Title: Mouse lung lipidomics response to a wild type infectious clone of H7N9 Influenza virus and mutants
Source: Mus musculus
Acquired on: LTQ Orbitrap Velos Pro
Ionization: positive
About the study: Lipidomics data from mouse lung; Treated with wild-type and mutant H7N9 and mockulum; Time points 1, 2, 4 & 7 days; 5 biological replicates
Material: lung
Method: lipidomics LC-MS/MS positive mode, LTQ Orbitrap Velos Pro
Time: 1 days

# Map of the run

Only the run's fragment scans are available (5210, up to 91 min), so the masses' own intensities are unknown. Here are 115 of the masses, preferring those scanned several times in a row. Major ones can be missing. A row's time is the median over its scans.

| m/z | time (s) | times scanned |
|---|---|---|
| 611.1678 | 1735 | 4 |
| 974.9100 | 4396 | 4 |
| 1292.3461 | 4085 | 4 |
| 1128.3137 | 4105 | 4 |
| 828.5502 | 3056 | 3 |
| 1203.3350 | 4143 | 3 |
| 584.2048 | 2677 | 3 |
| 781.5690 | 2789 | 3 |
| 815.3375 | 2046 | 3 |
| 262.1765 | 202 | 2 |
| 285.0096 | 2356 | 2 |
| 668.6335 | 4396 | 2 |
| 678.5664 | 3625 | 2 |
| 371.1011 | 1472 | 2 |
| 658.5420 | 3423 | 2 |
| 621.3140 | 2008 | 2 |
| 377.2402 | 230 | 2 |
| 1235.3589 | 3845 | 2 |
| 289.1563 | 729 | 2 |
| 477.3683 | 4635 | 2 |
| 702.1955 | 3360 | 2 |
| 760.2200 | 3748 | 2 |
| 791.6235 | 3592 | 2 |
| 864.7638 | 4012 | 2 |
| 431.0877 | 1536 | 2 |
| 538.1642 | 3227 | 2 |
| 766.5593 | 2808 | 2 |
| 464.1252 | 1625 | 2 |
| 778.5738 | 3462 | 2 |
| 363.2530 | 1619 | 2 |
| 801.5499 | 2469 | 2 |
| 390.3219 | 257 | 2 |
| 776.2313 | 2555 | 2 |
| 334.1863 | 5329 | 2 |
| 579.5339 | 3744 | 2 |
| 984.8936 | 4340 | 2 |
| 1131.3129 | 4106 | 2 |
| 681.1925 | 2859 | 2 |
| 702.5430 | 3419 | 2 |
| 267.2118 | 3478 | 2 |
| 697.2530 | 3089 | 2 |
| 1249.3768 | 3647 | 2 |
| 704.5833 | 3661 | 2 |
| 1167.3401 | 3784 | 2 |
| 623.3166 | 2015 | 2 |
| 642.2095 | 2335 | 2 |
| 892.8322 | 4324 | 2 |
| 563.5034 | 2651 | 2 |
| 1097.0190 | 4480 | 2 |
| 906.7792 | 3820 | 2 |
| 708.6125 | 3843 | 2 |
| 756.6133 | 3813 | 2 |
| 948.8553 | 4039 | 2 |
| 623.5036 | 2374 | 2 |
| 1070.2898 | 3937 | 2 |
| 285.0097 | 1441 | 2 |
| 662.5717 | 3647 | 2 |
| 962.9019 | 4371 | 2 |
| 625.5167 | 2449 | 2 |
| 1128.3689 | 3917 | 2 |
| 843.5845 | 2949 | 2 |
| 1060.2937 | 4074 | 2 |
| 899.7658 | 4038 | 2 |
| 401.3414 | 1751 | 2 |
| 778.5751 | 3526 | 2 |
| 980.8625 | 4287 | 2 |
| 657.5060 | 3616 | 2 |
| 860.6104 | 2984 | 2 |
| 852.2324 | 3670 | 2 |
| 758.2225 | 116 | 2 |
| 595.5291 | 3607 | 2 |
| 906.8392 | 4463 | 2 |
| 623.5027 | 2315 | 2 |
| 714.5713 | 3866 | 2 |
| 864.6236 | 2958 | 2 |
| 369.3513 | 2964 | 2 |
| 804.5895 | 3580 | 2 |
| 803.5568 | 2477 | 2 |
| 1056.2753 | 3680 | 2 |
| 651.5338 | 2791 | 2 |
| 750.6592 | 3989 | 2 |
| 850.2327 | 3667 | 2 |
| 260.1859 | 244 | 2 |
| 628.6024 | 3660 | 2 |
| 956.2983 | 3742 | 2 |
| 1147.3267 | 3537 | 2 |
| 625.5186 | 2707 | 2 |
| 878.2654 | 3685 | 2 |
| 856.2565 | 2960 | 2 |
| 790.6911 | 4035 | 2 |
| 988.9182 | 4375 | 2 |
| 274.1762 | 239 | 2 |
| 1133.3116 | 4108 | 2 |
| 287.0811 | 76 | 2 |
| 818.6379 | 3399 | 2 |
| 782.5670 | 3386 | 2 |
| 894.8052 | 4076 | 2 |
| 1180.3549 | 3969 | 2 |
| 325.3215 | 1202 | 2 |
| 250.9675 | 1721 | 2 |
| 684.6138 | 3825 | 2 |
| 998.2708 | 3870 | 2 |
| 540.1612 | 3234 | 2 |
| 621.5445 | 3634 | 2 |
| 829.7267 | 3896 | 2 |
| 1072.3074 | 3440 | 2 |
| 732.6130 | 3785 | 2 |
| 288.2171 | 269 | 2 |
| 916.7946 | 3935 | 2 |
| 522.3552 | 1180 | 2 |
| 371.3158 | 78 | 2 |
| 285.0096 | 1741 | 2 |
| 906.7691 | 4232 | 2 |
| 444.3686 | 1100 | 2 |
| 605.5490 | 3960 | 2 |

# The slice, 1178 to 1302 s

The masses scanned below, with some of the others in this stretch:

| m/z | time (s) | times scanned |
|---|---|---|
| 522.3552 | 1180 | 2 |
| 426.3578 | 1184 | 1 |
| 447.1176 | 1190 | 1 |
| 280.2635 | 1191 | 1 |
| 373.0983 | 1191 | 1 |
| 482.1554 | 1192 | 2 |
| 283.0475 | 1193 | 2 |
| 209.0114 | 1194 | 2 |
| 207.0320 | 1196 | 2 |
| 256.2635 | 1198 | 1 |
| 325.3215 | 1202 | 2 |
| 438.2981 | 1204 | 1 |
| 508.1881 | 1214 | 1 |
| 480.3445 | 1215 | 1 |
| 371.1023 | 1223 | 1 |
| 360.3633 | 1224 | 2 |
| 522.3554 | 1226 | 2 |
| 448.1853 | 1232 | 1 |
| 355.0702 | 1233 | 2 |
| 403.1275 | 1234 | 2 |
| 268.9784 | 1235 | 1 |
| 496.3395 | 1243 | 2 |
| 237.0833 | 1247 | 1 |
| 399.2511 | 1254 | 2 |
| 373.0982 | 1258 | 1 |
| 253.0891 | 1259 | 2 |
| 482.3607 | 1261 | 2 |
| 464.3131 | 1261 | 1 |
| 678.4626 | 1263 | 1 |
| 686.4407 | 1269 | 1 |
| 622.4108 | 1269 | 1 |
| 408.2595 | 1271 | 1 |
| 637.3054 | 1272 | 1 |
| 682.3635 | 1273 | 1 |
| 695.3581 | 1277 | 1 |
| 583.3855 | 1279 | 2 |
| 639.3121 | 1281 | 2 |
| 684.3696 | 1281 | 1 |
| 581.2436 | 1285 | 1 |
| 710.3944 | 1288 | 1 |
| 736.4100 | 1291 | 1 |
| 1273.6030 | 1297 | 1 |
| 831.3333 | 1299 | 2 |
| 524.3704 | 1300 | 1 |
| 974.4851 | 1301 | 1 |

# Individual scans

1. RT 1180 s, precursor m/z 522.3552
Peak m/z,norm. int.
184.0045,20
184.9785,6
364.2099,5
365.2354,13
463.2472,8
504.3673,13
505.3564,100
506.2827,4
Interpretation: The ion is C26H53NO7P+. A better scan would help confirm this.

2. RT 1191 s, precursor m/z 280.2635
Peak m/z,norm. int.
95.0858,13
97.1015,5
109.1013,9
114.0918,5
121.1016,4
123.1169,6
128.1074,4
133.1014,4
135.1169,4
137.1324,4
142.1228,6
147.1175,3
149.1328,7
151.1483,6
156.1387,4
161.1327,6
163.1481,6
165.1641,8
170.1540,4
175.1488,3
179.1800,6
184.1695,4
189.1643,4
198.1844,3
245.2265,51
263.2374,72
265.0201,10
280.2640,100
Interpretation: The ion is C18H34NO+.
Fragment ions:
  95.0858 = C7H11+ loss of C11H23NO
  97.1015 = C7H13+ loss of C11H21NO
  109.1013 = C8H13+ loss of C10H21NO
  114.0918 = C6H12NO+ loss of C12H22
  121.1016 = C9H13+ loss of C9H21NO
  123.1169 = C9H15+ loss of C9H19NO
  128.1074 = C7H14NO+ loss of C11H20
  133.1014 = C10H13+
  135.1169 = C10H15+ loss of C8H19NO
  137.1324 = C10H17+ loss of C8H17NO
  142.1228 = C8H16NO+ loss of C10H18
  147.1175 = C11H15+
  149.1328 = C11H17+ loss of C7H17NO
  151.1483 = C11H19+ loss of C7H15NO
  156.1387 = C9H18NO+ loss of C9H16
  163.1481 = C12H19+ loss of C6H15NO
  165.1641 = C12H21+ loss of C6H13NO
  170.1540 = C10H20NO+ loss of C8H14
  179.1800 = C13H23+ loss of C5H11NO
  184.1695 = C11H22NO+ loss of C7H12
  245.2265 = C18H29+ loss of H2O + NH3
  263.2374 = C18H31O+ loss of NH3
  280.2640 = C18H34NO+ precursor

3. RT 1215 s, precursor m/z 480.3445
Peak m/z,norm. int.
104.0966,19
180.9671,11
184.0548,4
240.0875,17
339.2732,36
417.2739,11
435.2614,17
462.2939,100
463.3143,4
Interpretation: The ion is C24H51NO6P+. A better scan would help confirm this.

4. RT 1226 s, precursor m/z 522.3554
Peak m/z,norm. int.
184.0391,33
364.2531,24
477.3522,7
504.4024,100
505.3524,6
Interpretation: The ion is C26H53NO7P+. A better scan would help confirm this. Some main peaks are unassigned, so the spectrum may be mixed.

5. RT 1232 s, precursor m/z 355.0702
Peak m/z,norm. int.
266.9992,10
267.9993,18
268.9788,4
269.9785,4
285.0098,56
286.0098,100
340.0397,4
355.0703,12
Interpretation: Reads as siloxane background ion. A better scan would help confirm this.

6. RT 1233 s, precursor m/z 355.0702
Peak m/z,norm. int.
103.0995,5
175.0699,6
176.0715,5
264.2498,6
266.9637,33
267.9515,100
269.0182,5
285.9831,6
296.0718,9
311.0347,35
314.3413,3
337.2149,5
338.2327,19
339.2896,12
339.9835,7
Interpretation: Reads as siloxane background ion. A better scan would help confirm this.

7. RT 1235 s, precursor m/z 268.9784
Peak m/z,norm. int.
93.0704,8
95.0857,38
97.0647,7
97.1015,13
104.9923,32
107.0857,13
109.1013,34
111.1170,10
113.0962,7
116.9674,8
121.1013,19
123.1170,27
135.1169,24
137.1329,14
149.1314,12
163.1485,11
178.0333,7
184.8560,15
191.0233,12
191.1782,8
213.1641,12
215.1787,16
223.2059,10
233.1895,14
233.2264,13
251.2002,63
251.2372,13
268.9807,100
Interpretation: No confident match or formula.

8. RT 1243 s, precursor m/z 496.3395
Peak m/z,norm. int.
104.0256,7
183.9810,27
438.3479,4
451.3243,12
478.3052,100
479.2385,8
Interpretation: Ion formula probably C24H51NO7P+.

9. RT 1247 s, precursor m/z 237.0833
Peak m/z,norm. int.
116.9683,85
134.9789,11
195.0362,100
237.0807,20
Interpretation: Reads as inorganic or metal-containing ion.

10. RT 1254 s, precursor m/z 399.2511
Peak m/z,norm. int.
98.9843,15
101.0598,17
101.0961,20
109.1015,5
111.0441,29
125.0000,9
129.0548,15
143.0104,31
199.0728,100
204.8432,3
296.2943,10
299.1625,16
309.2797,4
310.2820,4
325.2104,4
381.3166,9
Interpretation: [M+H]+ of C18H39O7P; probably Tri(butoxyethyl)phosphate, CCCCOCCOP(=O)(OCCOCCCC)OCCOCCCC or a near isomer.
Ranked candidates for C18H39O7P [M+H]+:
  Tri(butoxyethyl)phosphate, CCCCOCCOP(=O)(OCCOCCCC)OCCOCCCC 0.44
  something else 0.56
Fragment ions:
  98.9843 = H4O4P+
  101.0598 = C5H9O2+
  101.0961 = C6H13O+
  109.1015 = C8H13+
  111.0441 = C6H7O2+
  125.0000 = C2H6O4P+
  129.0548 = C6H9O3+
  143.0104 = C2H8O5P+
  199.0728 = C6H16O5P+
  299.1625 = C12H28O6P+ loss of C6H12O

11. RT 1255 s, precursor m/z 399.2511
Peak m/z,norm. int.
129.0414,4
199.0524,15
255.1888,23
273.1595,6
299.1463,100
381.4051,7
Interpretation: The ion is C18H40O7P+. A better scan would help confirm this. Some main peaks are unassigned, so the spectrum may be mixed.

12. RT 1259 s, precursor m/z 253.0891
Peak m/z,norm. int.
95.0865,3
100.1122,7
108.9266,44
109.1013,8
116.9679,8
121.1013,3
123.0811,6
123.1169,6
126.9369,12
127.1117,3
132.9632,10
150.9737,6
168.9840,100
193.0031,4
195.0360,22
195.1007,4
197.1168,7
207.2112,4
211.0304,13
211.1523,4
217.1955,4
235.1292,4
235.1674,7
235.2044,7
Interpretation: Fragments with one fitting formula: 123.1169 C9H15+, 123.0811 C8H11O+, 109.1013 C8H13+.

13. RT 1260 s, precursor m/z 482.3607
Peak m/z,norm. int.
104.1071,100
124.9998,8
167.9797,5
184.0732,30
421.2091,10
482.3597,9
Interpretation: A weak lead: LPC O-16:0, C24H52NO6P, [M+H]+. A better scan would help confirm this.
Fragment ions:
  104.1071 = C5H14NO+
  124.9998 = C2H6O4P+
  184.0732 = C5H15NO4P+
  482.3597 = C24H53NO6P+ precursor

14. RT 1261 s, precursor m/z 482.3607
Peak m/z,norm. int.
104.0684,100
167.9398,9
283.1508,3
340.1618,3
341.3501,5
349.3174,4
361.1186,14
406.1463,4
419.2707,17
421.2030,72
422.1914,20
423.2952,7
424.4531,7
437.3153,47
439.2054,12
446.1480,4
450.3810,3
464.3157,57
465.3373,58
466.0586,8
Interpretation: The ion is C24H53NO6P+. A better scan would help confirm this. Some main peaks are unassigned, so the spectrum may be mixed.

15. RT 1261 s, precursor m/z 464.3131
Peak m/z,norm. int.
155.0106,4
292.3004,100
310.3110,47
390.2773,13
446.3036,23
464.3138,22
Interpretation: The ion is C23H47NO6P+.
Fragment ions:
  292.3004 = C20H38N+ loss of C3H9O6P
  310.3110 = C20H40NO+ loss of C3H7O5P
  390.2773 = C20H41NO4P+ loss of C3H6O2
  446.3036 = C23H45NO5P+ loss of H2O
  464.3138 = C23H47NO6P+ precursor

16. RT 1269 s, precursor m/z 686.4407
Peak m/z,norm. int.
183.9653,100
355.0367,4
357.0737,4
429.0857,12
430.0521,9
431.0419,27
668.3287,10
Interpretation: Tentative formulas, best first: C36H65NO9P+ 0.12.

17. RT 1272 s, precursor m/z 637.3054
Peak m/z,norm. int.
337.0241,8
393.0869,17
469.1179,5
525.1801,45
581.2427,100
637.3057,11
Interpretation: [M+H]+ of C33H50O8P2; best candidate, uncertain: CC(C)(C)c1ccc(OP2(=O)OCC3(CO2)COP(=O)(Oc2ccc(C(C)(C)C)cc2C(C)(C)C)OC3)c(C(C)(C)C)c1. A better scan would help confirm this.
Ranked candidates for C33H50O8P2 [M+H]+:
  CC(C)(C)c1ccc(OP2(=O)OCC3(CO2)COP(=O)(Oc2ccc(C(C)(C)C)cc2C(C)(C)C)OC3)c(C(C)(C)C)c1 0.58
  something else 0.42
Fragment ions:
  337.0241 = C11H15O8P2+
  393.0869 = C15H23O8P2+
  469.1179 = C21H27O8P2+ loss of C12H24
  525.1801 = C25H35O8P2+ loss of C8H16
  581.2427 = C29H43O8P2+ loss of C4H8
  637.3057 = C33H51O8P2+ precursor

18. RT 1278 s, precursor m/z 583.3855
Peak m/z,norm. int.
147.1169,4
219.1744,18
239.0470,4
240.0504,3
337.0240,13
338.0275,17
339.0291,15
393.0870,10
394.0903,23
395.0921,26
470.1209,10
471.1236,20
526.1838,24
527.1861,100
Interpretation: Ion formula probably C33H51N4O5+. Another ion of the same compound would help confirm this. Some main peaks are unassigned, so the spectrum may be mixed.

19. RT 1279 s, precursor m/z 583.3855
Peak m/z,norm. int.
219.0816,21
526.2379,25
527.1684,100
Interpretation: Ion formula probably C33H51N4O5+. Another ion of the same compound would help confirm this. Some main peaks are unassigned, so the spectrum may be mixed.

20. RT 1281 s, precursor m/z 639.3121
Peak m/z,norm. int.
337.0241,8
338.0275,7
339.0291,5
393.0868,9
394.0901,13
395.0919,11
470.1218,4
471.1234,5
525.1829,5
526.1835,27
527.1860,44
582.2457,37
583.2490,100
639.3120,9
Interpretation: Tentative formulas, best first: C31H47N2O12+ 0.09. Precursor loses C4H8 to 583.2490.

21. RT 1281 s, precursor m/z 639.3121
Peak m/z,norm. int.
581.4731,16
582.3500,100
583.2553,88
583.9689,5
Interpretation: Ion formula probably C33H51O8P2+. What was isolated is the M+2 isotope of that ion.

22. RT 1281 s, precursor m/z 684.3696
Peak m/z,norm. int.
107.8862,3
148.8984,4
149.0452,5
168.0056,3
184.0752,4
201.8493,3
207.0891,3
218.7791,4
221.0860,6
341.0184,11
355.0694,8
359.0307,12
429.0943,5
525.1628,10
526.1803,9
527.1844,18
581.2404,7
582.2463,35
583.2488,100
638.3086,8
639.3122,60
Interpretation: Reads as siloxane background ion. A better scan would help confirm this.

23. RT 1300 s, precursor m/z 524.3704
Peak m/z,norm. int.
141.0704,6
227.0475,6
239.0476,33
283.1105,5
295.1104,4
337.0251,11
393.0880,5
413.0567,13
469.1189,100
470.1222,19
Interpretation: The ion is C26H55NO7P+. Some main peaks are unassigned, so the spectrum may be mixed.

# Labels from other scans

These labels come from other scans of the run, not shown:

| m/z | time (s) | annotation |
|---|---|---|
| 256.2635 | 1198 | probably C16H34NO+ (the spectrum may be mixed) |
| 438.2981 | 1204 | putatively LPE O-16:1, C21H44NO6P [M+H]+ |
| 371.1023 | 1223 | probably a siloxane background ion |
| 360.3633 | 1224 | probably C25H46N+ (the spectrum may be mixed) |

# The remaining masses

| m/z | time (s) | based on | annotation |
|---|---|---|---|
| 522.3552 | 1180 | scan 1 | probably C26H53NO7P+ |
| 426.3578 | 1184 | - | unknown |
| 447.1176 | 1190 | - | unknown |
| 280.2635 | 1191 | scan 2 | C18H34NO+ |
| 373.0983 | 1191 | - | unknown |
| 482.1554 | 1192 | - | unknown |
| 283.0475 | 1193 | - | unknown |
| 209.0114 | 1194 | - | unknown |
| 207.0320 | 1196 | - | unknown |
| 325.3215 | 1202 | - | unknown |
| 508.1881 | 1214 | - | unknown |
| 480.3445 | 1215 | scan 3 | probably C24H51NO6P+ |
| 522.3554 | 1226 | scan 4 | probably C26H53NO7P+ (the spectrum may be mixed) |
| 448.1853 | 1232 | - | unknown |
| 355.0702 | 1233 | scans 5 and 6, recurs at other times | probably a siloxane background ion (perhaps background, or a peak's tail) |
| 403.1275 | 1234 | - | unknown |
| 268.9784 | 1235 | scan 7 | unknown |
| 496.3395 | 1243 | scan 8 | tentatively C24H51NO7P+ |
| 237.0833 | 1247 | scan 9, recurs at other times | probably an inorganic or metal-containing ion (perhaps background, or a peak's tail) |
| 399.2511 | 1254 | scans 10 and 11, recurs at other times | likely Tri(butoxyethyl)phosphate or an isomer, C18H39O7P [M+H]+, usually a lab contaminant (perhaps background, or a peak's tail) |
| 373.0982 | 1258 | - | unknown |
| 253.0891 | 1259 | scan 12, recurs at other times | unknown (perhaps background, or a peak's tail) |
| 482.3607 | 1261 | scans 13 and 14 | tentatively LPC O-16:0, C24H52NO6P [M+H]+ |
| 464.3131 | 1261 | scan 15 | C23H47NO6P+ |
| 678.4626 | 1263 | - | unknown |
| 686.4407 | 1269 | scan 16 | unknown |
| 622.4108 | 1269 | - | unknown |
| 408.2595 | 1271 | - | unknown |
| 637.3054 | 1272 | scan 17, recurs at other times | tentatively CC(C)(C)c1ccc(OP2(=O)OCC3(CO2)COP(=O)(Oc2ccc(C(C)(C)C)cc2C(C)(C)C)OC3)c(C(C)(C)C)c1, C33H50O8P2 [M+H]+, usually a lab contaminant (perhaps background, or a peak's tail) |
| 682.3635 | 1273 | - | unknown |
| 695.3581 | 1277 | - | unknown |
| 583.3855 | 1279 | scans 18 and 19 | tentatively C33H51N4O5+ (the spectrum may be mixed) |
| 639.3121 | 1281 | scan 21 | perhaps an isotope peak of C33H51O8P2+ |
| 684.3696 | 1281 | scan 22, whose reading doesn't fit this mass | unknown |
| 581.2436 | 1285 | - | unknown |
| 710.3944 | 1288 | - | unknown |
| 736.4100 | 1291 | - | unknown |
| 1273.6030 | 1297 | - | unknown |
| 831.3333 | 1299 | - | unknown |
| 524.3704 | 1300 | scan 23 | probably C26H55NO7P+ (the spectrum may be mixed) |
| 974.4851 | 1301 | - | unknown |